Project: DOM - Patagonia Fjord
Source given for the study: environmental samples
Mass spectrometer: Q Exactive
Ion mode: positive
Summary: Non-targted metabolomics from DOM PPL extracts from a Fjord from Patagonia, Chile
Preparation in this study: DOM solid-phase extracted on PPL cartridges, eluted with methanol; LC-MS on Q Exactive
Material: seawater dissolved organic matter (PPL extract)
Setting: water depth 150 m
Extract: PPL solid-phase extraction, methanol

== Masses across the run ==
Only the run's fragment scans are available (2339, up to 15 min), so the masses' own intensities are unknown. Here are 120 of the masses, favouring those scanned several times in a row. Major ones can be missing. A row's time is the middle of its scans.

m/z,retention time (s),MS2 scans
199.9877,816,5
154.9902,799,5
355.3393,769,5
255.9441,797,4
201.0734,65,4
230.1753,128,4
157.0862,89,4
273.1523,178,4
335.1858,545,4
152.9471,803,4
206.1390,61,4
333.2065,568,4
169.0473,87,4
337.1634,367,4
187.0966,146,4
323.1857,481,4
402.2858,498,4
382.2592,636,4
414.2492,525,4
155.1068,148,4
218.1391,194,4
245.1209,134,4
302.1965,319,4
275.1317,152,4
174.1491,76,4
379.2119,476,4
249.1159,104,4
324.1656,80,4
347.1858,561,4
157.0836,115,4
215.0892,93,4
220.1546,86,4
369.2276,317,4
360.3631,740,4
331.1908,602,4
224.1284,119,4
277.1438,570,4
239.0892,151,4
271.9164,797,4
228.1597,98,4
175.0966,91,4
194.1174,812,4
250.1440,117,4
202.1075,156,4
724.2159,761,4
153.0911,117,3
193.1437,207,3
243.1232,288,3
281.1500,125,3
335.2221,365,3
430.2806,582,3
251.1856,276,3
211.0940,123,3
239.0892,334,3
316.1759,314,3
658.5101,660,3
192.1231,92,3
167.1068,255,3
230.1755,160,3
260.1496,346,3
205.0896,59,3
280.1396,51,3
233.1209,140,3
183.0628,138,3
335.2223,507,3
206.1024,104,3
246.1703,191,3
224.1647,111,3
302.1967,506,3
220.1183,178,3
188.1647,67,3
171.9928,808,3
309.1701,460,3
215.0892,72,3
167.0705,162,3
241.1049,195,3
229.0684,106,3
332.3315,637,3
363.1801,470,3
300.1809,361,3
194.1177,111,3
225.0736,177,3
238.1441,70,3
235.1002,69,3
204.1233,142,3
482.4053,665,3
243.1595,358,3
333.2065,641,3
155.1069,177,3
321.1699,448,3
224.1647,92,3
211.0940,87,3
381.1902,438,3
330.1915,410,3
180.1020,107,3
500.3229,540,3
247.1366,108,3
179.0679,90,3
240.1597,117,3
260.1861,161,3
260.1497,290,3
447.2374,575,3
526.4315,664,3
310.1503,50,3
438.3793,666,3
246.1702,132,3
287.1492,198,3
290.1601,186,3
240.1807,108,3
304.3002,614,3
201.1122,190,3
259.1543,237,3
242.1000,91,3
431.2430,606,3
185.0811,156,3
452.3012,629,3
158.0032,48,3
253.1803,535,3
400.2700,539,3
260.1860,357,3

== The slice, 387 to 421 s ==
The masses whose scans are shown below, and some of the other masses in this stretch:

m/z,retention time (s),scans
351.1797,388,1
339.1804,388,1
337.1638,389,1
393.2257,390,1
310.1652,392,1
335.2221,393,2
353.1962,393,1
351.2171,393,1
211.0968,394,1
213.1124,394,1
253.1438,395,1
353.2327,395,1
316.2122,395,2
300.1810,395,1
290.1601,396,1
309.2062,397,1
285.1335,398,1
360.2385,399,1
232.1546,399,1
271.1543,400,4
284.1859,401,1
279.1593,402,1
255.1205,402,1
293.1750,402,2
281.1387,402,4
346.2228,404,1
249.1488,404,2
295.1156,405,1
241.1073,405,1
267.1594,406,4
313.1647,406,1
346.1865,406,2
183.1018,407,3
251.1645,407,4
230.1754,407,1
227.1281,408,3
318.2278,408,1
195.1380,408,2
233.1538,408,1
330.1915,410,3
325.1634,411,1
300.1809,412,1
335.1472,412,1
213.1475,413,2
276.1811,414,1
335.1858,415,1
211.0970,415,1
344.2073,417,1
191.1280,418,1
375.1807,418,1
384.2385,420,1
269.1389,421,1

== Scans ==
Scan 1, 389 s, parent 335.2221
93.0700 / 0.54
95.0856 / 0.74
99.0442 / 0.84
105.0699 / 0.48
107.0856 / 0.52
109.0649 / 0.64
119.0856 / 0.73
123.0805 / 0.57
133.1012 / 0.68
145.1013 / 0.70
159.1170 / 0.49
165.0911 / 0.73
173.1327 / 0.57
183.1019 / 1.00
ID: Composition C20H31O4+; not identified further. Confidence 1.00.
Peak assignments:
- 183.1019 C10H15O3+
- 173.1327 C13H17+
- 159.1170 C12H15+
- 119.0856 C9H11+
- 109.0649 C7H9O+
- 107.0856 C8H11+
- 105.0699 C8H9+
- 99.0442 C5H7O2+
- 95.0856 C7H11+
- 93.0700 C7H9+

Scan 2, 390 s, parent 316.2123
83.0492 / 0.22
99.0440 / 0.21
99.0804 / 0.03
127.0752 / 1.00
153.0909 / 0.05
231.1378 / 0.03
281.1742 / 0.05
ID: Ion C16H30NO5+, likely [M+NH4]+ of C16H26O5; structure open. Confidence 0.95.
Peak assignments:
- 281.1742 C16H25O4+ (loss of H2O + NH3)
- 153.0909 C9H13O2+
- 127.0752 C7H11O2+
- 99.0440 C5H7O2+
- 83.0492 C5H7O+

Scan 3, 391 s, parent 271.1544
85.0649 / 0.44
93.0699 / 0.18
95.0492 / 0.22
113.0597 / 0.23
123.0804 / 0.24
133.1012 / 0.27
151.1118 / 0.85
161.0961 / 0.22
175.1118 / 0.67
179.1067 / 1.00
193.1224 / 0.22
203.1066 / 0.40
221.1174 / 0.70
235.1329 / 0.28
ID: Composition C14H23O5+; not identified further. Confidence 1.00.
Peak assignments:
- 235.1329 C14H19O3+ (loss of 2 H2O)
- 221.1174 C13H17O3+
- 203.1066 C13H15O2+
- 193.1224 C12H17O2+ (loss of C2H6O3)
- 179.1067 C11H15O2+ (loss of C3H8O3)
- 175.1118 C12H15O+
- 161.0961 C11H13O+
- 151.1118 C10H15O+
- 113.0597 C6H9O2+
- 95.0492 C6H7O+
- 93.0699 C7H9+
- 85.0649 C5H9O+

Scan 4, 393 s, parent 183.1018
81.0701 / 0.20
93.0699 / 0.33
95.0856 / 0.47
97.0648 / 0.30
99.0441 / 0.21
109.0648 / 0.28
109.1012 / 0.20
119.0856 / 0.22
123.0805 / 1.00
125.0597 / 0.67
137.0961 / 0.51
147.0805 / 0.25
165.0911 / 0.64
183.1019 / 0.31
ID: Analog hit: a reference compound | COc1ccc(OC)c(CCN)c1 | [M+H]+ | delta +0.9840 | +O -HN. Likely C10H14O3, observed as [M+H]+. Treat the relationship as a lead only.
Peak assignments:
- 183.1019 precursor
- 147.0805 C10H11O+ (loss of 2 H2O)
- 137.0961 C9H13O+ (loss of CH2O2)
- 119.0856 C9H11+ (loss of CH2O2 + H2O)
- 109.1012 C8H13+ (loss of C2H2O3)
- 109.0648 C7H9O+ (loss of C3H6O2)
- 97.0648 C6H9O+ (loss of C4H6O2)
- 95.0856 C7H11+ (loss of C3H4O3)
- 93.0699 C7H9+ (loss of C3H6O3)
- 81.0701 C6H9+

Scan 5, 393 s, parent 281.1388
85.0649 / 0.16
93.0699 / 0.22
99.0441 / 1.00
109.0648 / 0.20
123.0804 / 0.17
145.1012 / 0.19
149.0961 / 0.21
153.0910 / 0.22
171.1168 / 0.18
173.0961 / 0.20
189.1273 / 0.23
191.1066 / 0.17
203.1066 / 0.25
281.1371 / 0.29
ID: Composition C15H21O5+; not identified further. Confidence 1.00.
Peak assignments:
- 281.1371 precursor
- 203.1066 C13H15O2+ (loss of C2H6O3)
- 191.1066 C12H15O2+ (loss of C3H6O3)
- 189.1273 C13H17O+ (loss of C2H4O4)
- 173.0961 C12H13O+
- 171.1168 C13H15+
- 153.0910 C9H13O2+
- 109.0648 C7H9O+
- 99.0441 C5H7O2+
- 93.0699 C7H9+
- 85.0649 C5H9O+

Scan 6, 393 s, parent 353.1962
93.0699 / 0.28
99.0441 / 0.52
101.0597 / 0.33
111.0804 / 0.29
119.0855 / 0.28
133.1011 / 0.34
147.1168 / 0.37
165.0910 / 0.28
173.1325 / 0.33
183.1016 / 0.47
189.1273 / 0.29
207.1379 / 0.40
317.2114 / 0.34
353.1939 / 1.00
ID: Tentative composition C19H29O6+. Confidence 0.51.
Peak assignments:
- 353.1939 precursor
- 207.1379 C13H19O2+
- 189.1273 C13H17O+
- 183.1016 C10H15O3+
- 173.1325 C13H17+
- 147.1168 C11H15+
- 119.0855 C9H11+
- 111.0804 C7H11O+
- 101.0597 C5H9O2+
- 99.0441 C5H7O2+
- 93.0699 C7H9+

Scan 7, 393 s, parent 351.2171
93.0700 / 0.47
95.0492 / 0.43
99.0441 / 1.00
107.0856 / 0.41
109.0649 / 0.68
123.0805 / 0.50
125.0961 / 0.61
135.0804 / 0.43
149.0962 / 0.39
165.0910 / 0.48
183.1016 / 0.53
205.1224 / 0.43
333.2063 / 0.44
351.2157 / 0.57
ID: Composition C20H31O5+; not identified further. Confidence 1.00.
Peak assignments:
- 351.2157 precursor
- 333.2063 C20H29O4+ (loss of H2O)
- 205.1224 C13H17O2+
- 183.1016 C10H15O3+
- 125.0961 C8H13O+
- 109.0649 C7H9O+
- 107.0856 C8H11+
- 99.0441 C5H7O2+
- 95.0492 C6H7O+
- 93.0700 C7H9+

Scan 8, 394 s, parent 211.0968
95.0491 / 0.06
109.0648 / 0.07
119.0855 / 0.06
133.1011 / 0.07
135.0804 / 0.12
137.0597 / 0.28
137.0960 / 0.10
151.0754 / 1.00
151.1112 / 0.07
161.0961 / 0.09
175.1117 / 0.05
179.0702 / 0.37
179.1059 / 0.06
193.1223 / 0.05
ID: Composition C11H15O4+; not identified further. Confidence 1.00.
Peak assignments:
- 179.0702 C10H11O3+ (loss of CH4O)
- 151.0754 C9H11O2+ (loss of C2H4O2)
- 137.0960 C9H13O+ (loss of C2H2O3)
- 137.0597 C8H9O2+ (loss of C3H6O2)
- 119.0855 C9H11+ (loss of C2H4O4)
- 109.0648 C7H9O+
- 95.0491 C6H7O+

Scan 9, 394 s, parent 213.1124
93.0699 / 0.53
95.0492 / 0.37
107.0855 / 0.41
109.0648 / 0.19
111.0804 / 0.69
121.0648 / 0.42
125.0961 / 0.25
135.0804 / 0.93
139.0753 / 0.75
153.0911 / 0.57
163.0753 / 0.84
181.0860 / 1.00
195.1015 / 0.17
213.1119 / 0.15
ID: Composition C11H17O4+; not identified further. Confidence 1.00.
Peak assignments:
- 213.1119 precursor
- 195.1015 C11H15O3+ (loss of H2O)
- 181.0860 C10H13O3+ (loss of CH4O)
- 163.0753 C10H11O2+
- 153.0911 C9H13O2+ (loss of C2H4O2)
- 139.0753 C8H11O2+ (loss of C3H6O2)
- 125.0961 C8H13O+ (loss of C3H4O3)
- 111.0804 C7H11O+
- 109.0648 C7H9O+
- 107.0855 C8H11+
- 95.0492 C6H7O+
- 93.0699 C7H9+

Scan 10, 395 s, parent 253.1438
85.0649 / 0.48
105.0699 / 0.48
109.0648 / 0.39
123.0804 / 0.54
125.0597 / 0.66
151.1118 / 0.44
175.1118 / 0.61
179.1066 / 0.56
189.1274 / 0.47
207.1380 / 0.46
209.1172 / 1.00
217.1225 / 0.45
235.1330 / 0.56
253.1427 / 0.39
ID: Composition C14H21O4+; not identified further. Confidence 0.99.
Peak assignments:
- 253.1427 precursor
- 235.1330 C14H19O3+ (loss of H2O)
- 217.1225 C14H17O2+ (loss of 2 H2O)
- 209.1172 C12H17O3+ (loss of C2H4O)
- 207.1380 C13H19O2+ (loss of CH2O2)
- 189.1274 C13H17O+ (loss of CH2O2 + H2O)
- 179.1066 C11H15O2+ (loss of C3H6O2)
- 175.1118 C12H15O+ (loss of C2H6O3)
- 151.1118 C10H15O+
- 109.0648 C7H9O+
- 105.0699 C8H9+
- 85.0649 C5H9O+

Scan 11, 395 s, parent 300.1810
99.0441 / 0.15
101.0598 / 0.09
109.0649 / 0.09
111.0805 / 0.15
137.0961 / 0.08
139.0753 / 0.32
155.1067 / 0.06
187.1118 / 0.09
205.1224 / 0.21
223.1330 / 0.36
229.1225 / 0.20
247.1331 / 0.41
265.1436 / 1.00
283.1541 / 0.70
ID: Ion C15H26NO5+, likely [M+NH4]+ of C15H22O5; structure open. Confidence 0.98.
Peak assignments:
- 283.1541 C15H23O5+ (loss of NH3)
- 265.1436 C15H21O4+ (loss of H2O + NH3)
- 247.1331 C15H19O3+ (loss of 2 H2O + NH3)
- 229.1225 C15H17O2+
- 223.1330 C13H19O3+ (loss of C2H7NO2)
- 205.1224 C13H17O2+
- 187.1118 C13H15O+
- 155.1067 C9H15O2+
- 139.0753 C8H11O2+
- 137.0961 C9H13O+
- 111.0805 C7H11O+
- 109.0649 C7H9O+
- 101.0598 C5H9O2+
- 99.0441 C5H7O2+

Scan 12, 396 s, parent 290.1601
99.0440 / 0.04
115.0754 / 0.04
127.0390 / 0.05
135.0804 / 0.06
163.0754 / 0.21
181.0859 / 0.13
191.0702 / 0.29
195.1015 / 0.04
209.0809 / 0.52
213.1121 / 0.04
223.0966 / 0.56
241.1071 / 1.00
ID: Ion C13H24NO6+, likely [M+NH4]+ of C13H20O6; structure open. Confidence 0.92.
Peak assignments:
- 241.1071 C12H17O5+
- 223.0966 C12H15O4+
- 213.1121 C11H17O4+ (loss of C2H7NO2)
- 209.0809 C11H13O4+
- 195.1015 C11H15O3+
- 191.0702 C11H11O3+
- 181.0859 C10H13O3+
- 163.0754 C10H11O2+
- 127.0390 C6H7O3+
- 115.0754 C6H11O2+
- 99.0440 C5H7O2+

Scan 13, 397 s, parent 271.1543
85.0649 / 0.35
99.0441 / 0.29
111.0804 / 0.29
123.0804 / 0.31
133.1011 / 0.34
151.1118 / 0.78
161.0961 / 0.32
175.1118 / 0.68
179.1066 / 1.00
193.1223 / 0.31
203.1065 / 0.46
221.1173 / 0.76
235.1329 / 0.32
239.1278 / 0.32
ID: Composition C14H23O5+; not identified further. Confidence 1.00.
Peak assignments:
- 239.1278 C13H19O4+ (loss of CH4O)
- 235.1329 C14H19O3+ (loss of 2 H2O)
- 221.1173 C13H17O3+
- 203.1065 C13H15O2+
- 193.1223 C12H17O2+ (loss of C2H6O3)
- 179.1066 C11H15O2+ (loss of C3H8O3)
- 175.1118 C12H15O+
- 161.0961 C11H13O+
- 151.1118 C10H15O+
- 111.0804 C7H11O+
- 99.0441 C5H7O2+
- 85.0649 C5H9O+

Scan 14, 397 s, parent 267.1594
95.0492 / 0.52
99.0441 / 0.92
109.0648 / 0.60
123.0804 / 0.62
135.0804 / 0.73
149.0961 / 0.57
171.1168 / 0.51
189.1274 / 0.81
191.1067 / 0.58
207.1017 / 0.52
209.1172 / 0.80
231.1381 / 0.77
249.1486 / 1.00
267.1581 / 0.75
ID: Composition C15H23O4+; not identified further. Confidence 1.00.
Peak assignments:
- 267.1581 precursor
- 249.1486 C15H21O3+ (loss of H2O)
- 231.1381 C15H19O2+ (loss of 2 H2O)
- 209.1172 C12H17O3+ (loss of C3H6O)
- 207.1017 C12H15O3+ (loss of C3H8O)
- 191.1067 C12H15O2+ (loss of C3H8O2)
- 189.1274 C13H17O+ (loss of C2H6O3)
- 171.1168 C13H15+
- 109.0648 C7H9O+
- 99.0441 C5H7O2+
- 95.0492 C6H7O+

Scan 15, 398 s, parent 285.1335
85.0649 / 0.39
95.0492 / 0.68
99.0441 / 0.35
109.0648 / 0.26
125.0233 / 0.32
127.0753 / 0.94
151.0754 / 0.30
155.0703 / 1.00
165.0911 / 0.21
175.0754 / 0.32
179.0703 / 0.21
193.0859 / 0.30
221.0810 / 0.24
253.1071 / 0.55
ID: Ion C14H21O6+, likely [M+H]+ of C14H20O6; structure open. Confidence 0.79.
Peak assignments:
- 253.1071 C13H17O5+ (loss of CH4O)
- 221.0810 C12H13O4+
- 193.0859 C11H13O3+ (loss of C3H8O3)
- 179.0703 C10H11O3+
- 175.0754 C11H11O2+
- 155.0703 C8H11O3+
- 151.0754 C9H11O2+
- 127.0753 C7H11O2+
- 125.0233 C6H5O3+
- 109.0648 C7H9O+
- 99.0441 C5H7O2+
- 95.0492 C6H7O+
- 85.0649 C5H9O+

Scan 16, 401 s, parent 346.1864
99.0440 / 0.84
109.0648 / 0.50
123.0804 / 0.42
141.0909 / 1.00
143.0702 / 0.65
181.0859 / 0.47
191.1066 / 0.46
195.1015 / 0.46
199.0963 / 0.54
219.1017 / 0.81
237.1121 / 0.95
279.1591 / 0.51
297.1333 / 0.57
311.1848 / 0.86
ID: Tentative composition C16H28NO7+. Confidence 0.81.
Peak assignments:
- 297.1333 C15H21O6+
- 237.1121 C13H17O4+
- 219.1017 C13H15O3+
- 199.0963 C10H15O4+
- 195.1015 C11H15O3+
- 181.0859 C10H13O3+
- 143.0702 C7H11O3+
- 141.0909 C8H13O2+
- 109.0648 C7H9O+
- 99.0440 C5H7O2+

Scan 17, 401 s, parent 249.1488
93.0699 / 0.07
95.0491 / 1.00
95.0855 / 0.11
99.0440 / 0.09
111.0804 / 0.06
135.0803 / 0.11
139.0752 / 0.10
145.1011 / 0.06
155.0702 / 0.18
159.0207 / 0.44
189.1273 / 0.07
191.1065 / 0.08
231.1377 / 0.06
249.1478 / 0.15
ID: Ion C15H21O3+, likely [M+H]+ of C15H20O3; structure open. Confidence 0.76.
Peak assignments:
- 249.1478 precursor
- 231.1377 C15H19O2+ (loss of H2O)
- 191.1065 C12H15O2+ (loss of C3H6O)
- 189.1273 C13H17O+ (loss of C2H4O2)
- 155.0702 C8H11O3+ (loss of C7H10)
- 139.0752 C8H11O2+
- 111.0804 C7H11O+
- 99.0440 C5H7O2+
- 95.0855 C7H11+
- 95.0491 C6H7O+
- 93.0699 C7H9+

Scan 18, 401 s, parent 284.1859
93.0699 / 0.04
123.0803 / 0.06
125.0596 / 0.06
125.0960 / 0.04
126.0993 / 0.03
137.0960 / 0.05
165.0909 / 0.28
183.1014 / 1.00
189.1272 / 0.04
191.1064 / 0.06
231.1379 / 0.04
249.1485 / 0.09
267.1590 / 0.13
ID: Ion C15H26NO4+, likely [M+NH4]+ of C15H22O4; structure open. Confidence 0.85.
Peak assignments:
- 267.1590 C15H23O4+ (loss of NH3)
- 249.1485 C15H21O3+ (loss of H2O + NH3)
- 191.1064 C12H15O2+
- 183.1014 C10H15O3+
- 137.0960 C9H13O+
- 93.0699 C7H9+

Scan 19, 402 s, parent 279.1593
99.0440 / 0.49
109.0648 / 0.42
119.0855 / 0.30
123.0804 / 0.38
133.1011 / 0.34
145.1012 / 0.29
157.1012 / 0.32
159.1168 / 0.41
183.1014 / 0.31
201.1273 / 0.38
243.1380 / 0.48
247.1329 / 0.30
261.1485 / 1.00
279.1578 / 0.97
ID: Composition C16H23O4+; not identified further. Confidence 1.00.
Peak assignments:
- 279.1578 precursor
- 261.1485 C16H21O3+ (loss of H2O)
- 247.1329 C15H19O3+ (loss of CH4O)
- 243.1380 C16H19O2+ (loss of 2 H2O)
- 201.1273 C14H17O+ (loss of C2H6O3)
- 183.1014 C10H15O3+ (loss of C6H8O)
- 159.1168 C12H15+
- 157.1012 C12H13+
- 119.0855 C9H11+
- 109.0648 C7H9O+
- 99.0440 C5H7O2+

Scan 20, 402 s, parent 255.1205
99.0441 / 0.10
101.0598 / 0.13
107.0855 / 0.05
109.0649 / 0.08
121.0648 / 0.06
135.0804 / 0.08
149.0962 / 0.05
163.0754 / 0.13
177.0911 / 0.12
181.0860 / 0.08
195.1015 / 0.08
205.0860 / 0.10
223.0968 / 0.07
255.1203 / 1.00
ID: Tentative composition C11H20NaO5+. Confidence 0.75.
Peak assignments:
- 255.1203 precursor
- 195.1015 C11H15O3+
- 181.0860 C10H13O3+
- 177.0911 C11H13O2+
- 163.0754 C10H11O2+
- 109.0649 C7H9O+
- 107.0855 C8H11+
- 101.0598 C5H9O2+
- 99.0441 C5H7O2+

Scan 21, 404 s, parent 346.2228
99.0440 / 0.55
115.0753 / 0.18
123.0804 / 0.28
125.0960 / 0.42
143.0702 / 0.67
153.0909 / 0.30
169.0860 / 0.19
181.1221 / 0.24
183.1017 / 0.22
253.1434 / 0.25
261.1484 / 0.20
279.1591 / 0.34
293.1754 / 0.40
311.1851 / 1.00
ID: Ion C17H32NO6+, likely [M+NH4]+ of C17H28O6; structure open. Confidence 0.99.
Peak assignments:
- 311.1851 C17H27O5+ (loss of H2O + NH3)
- 293.1754 C17H25O4+ (loss of 2 H2O + NH3)
- 279.1591 C16H23O4+
- 261.1484 C16H21O3+
- 253.1434 C14H21O4+
- 183.1017 C10H15O3+
- 181.1221 C11H17O2+
- 169.0860 C9H13O3+
- 153.0909 C9H13O2+
- 143.0702 C7H11O3+
- 125.0960 C8H13O+
- 115.0753 C6H11O2+
- 99.0440 C5H7O2+

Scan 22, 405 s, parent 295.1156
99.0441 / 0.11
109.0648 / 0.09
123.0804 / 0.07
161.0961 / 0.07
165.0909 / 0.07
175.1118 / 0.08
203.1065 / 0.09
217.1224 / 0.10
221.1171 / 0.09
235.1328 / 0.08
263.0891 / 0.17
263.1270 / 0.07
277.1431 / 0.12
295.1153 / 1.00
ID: Tentative composition C13H20NaO6+. Confidence 0.53.
Peak assignments:
- 295.1153 precursor
- 263.0891 C12H16NaO5+ (loss of CH4O)
- 221.1171 C13H17O3+
- 203.1065 C13H15O2+
- 175.1118 C12H15O+
- 161.0961 C11H13O+
- 109.0648 C7H9O+
- 99.0441 C5H7O2+

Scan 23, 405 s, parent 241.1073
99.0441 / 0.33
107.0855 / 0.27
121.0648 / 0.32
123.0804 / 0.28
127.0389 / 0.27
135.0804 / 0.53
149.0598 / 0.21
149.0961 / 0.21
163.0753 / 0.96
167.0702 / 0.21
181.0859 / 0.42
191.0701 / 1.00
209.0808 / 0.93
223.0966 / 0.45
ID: Ion C12H17O5+, likely [M+H]+ of C12H16O5; structure open. Confidence 0.83.
Peak assignments:
- 223.0966 C12H15O4+ (loss of H2O)
- 209.0808 C11H13O4+ (loss of CH4O)
- 191.0701 C11H11O3+
- 181.0859 C10H13O3+ (loss of C2H4O2)
- 167.0702 C9H11O3+ (loss of C3H6O2)
- 163.0753 C10H11O2+ (loss of C2H6O3)
- 149.0598 C9H9O2+ (loss of C3H8O3)
- 127.0389 C6H7O3+
- 107.0855 C8H11+
- 99.0441 C5H7O2+
Possible structures for C12H16O5 [M+H]+ (probability):
- COC(=O)C1=C(C)OC(C)C2COC(=O)CC12 0.06
- COC(=O)C1=COC2OCC3(O)C(C)CC1C23 0.06
- Trichocladinol B, COC(=O)C12C(C)C=CC3OC(C)(OC31)C2O 0.05
- not listed 0.83

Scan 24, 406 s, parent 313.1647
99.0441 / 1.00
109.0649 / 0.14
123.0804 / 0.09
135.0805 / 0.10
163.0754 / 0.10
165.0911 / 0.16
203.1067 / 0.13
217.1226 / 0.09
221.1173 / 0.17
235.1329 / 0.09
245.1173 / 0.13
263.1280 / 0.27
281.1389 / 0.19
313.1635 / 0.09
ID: Composition C16H25O6+; not identified further. Confidence 1.00.
Peak assignments:
- 313.1635 precursor
- 281.1389 C15H21O5+ (loss of CH4O)
- 263.1280 C15H19O4+
- 245.1173 C15H17O3+
- 235.1329 C14H19O3+ (loss of C2H6O3)
- 221.1173 C13H17O3+ (loss of C3H8O3)
- 217.1226 C14H17O2+
- 203.1067 C13H15O2+
- 163.0754 C10H11O2+
- 109.0649 C7H9O+
- 99.0441 C5H7O2+

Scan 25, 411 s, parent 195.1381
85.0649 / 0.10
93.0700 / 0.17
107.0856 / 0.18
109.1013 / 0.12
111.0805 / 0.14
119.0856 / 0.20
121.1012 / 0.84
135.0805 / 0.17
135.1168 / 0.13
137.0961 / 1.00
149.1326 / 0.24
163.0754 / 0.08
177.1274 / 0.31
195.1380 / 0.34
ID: Composition C12H19O2+; not identified further. Confidence 1.00.
Peak assignments:
- 195.1380 precursor
- 177.1274 C12H17O+ (loss of H2O)
- 149.1326 C11H17+ (loss of CH2O2)
- 137.0961 C9H13O+ (loss of C3H6O)
- 135.1168 C10H15+ (loss of C2H4O2)
- 119.0856 C9H11+ (loss of C3H8O2)
- 111.0805 C7H11O+ (loss of C5H8O)
- 109.1013 C8H13+ (loss of C4H6O2)
- 107.0856 C8H11+ (loss of C4H8O2)
- 93.0700 C7H9+
- 85.0649 C5H9O+

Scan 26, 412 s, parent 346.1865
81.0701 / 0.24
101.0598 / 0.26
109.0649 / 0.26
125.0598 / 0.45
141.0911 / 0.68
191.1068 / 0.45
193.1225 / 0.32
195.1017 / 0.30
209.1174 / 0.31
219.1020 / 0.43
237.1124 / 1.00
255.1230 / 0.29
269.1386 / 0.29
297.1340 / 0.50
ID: Ion C16H28NO7+, likely [M+NH4]+ of C16H24O7; structure open. Confidence 1.00.
Peak assignments:
- 297.1340 C15H21O6+
- 269.1386 C14H21O5+ (loss of C2H7NO2)
- 255.1230 C13H19O5+ (loss of C3H9NO2)
- 237.1124 C13H17O4+
- 219.1020 C13H15O3+
- 209.1174 C12H17O3+
- 195.1017 C11H15O3+
- 193.1225 C12H17O2+
- 141.0911 C8H13O2+
- 109.0649 C7H9O+
- 101.0598 C5H9O2+
- 81.0701 C6H9+

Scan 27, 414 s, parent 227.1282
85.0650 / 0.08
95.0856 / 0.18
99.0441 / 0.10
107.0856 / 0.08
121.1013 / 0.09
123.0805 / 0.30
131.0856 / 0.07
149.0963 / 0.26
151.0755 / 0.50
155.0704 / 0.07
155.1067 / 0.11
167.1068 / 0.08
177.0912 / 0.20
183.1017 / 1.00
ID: Composition C12H19O4+; not identified further. Confidence 0.99.
Peak assignments:
- 183.1017 C10H15O3+ (loss of C2H4O)
- 177.0912 C11H13O2+
- 167.1068 C10H15O2+ (loss of C2H4O2)
- 155.1067 C9H15O2+ (loss of C3H4O2)
- 155.0704 C8H11O3+ (loss of C4H8O)
- 151.0755 C9H11O2+ (loss of C3H8O2)
- 131.0856 C10H11+
- 107.0856 C8H11+
- 99.0441 C5H7O2+
- 95.0856 C7H11+
- 85.0650 C5H9O+

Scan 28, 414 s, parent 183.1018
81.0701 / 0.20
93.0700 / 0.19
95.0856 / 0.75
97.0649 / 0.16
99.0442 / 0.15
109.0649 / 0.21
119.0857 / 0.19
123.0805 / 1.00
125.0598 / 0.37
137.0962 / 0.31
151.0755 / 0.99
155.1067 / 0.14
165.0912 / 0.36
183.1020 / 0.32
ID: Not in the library, but it fragments like a known compound (COc1ccc(OC)c(CCN)c1) offset by +0.9840 = +O -HN. So [M+H]+ of C10H14O3. The scaffold is a hypothesis.
Peak assignments:
- 183.1020 precursor
- 151.0755 C9H11O2+ (loss of CH4O)
- 137.0962 C9H13O+ (loss of CH2O2)
- 119.0857 C9H11+ (loss of CH2O2 + H2O)
- 109.0649 C7H9O+ (loss of C3H6O2)
- 97.0649 C6H9O+ (loss of C4H6O2)
- 95.0856 C7H11+ (loss of C3H4O3)
- 93.0700 C7H9+ (loss of C3H6O3)
- 81.0701 C6H9+

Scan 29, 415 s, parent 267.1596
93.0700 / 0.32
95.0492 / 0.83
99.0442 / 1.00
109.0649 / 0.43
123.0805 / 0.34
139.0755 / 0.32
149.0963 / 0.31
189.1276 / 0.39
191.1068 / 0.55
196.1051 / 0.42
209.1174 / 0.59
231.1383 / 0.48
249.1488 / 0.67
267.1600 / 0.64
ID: Composition C15H23O4+; not identified further. Confidence 1.00.
Peak assignments:
- 267.1600 precursor
- 249.1488 C15H21O3+ (loss of H2O)
- 231.1383 C15H19O2+ (loss of 2 H2O)
- 209.1174 C12H17O3+ (loss of C3H6O)
- 191.1068 C12H15O2+ (loss of C3H8O2)
- 189.1276 C13H17O+ (loss of C2H6O3)
- 139.0755 C8H11O2+
- 109.0649 C7H9O+
- 99.0442 C5H7O2+
- 95.0492 C6H7O+
- 93.0700 C7H9+

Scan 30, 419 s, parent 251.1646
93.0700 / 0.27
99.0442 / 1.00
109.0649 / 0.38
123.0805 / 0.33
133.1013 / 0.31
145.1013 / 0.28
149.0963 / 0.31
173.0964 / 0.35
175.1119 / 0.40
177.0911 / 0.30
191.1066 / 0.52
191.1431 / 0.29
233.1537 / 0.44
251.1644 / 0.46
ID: Composition C15H23O3+; not identified further. Confidence 1.00.
Peak assignments:
- 251.1644 precursor
- 233.1537 C15H21O2+ (loss of H2O)
- 191.1431 C13H19O+ (loss of C2H4O2)
- 191.1066 C12H15O2+ (loss of C3H8O)
- 177.0911 C11H13O2+ (loss of C4H10O)
- 175.1119 C12H15O+ (loss of C3H8O2)
- 173.0964 C12H13O+
- 109.0649 C7H9O+
- 99.0442 C5H7O2+
- 93.0700 C7H9+

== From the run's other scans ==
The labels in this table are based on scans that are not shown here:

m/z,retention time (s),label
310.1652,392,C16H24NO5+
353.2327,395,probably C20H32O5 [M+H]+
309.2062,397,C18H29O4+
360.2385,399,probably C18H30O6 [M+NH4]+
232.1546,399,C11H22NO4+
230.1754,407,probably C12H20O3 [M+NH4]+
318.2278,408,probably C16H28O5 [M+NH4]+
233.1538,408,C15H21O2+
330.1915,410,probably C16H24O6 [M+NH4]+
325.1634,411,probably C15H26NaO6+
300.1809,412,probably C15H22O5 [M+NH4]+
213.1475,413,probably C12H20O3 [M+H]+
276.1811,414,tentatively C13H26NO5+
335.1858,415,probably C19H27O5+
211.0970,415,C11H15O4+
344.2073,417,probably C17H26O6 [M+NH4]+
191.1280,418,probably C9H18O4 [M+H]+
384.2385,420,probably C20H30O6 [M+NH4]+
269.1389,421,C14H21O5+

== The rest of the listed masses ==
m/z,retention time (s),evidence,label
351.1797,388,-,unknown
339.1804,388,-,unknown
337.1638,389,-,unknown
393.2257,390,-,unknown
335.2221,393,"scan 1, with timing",probably [M+H-H2O]+ of the molecule that gives 353.2327 (C20H32O5)
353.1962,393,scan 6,tentatively C19H29O6+
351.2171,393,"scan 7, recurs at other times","C20H31O5+ (perhaps background, or a peak's tail)"
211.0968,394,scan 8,C11H15O4+
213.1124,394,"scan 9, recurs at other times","C11H17O4+ (perhaps background, or a peak's tail)"
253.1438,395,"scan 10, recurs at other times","C14H21O4+ (perhaps background, or a peak's tail)"
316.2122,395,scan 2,probably C16H26O5 [M+NH4]+
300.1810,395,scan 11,probably C15H22O5 [M+NH4]+
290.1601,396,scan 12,probably C13H20O6 [M+NH4]+
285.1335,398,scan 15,probably C14H20O6 [M+H]+
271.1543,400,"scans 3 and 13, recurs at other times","C14H23O5+ (perhaps background, or a peak's tail)"
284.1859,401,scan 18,probably C15H22O4 [M+NH4]+
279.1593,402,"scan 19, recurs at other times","C16H23O4+ (perhaps background, or a peak's tail)"
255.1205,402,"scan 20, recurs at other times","tentatively C11H20NaO5+ (perhaps background, or a peak's tail)"
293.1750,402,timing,probably [M+H-2H2O]+ of the molecule that gives 346.2228 (C17H28O6)
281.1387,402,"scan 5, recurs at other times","C15H21O5+ (perhaps background, or a peak's tail)"
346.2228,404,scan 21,probably C17H28O6 [M+NH4]+
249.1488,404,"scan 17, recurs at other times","probably C15H20O3 [M+H]+ (perhaps background, or a peak's tail)"
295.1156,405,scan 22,tentatively C13H20NaO6+
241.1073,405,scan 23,probably C12H16O5 [M+H]+
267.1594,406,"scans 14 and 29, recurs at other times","C15H23O4+ (perhaps background, or a peak's tail)"
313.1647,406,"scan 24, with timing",probably [M+H]+ of the molecule that gives 330.1915 (C16H24O6)
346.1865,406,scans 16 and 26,probably C16H24O7 [M+NH4]+
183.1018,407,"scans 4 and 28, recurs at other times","probably C10H14O3 [M+H]+ (perhaps background, or a peak's tail)"
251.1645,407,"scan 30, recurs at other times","C15H23O3+ (perhaps background, or a peak's tail)"
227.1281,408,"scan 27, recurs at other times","C12H19O4+ (perhaps background, or a peak's tail)"
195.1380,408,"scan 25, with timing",probably [M+H-H2O]+ of the molecule that gives 230.1754 (C12H20O3)
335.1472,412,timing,probably [M+Na]+ of the molecule that gives 330.1915 (C16H24O6)
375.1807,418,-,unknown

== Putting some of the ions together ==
- At 395 s, 2 masses probably come from one molecule, C20H32O5: 353.2327 [M+H]+ and 335.2221 [M+H-H2O]+.
- At 404 s, 2 masses probably come from one molecule, C17H28O6: 346.2228 [M+NH4]+ and 293.1750 [M+H-2H2O]+.
- At 407 s, 2 masses probably come from one molecule, C12H20O3: 230.1754 [M+NH4]+ and 195.1380 [M+H-H2O]+.
- At 410 s, 3 masses probably come from one molecule, C16H24O6: 330.1915 [M+NH4]+, 313.1647 [M+H]+ and 335.1472 [M+Na]+.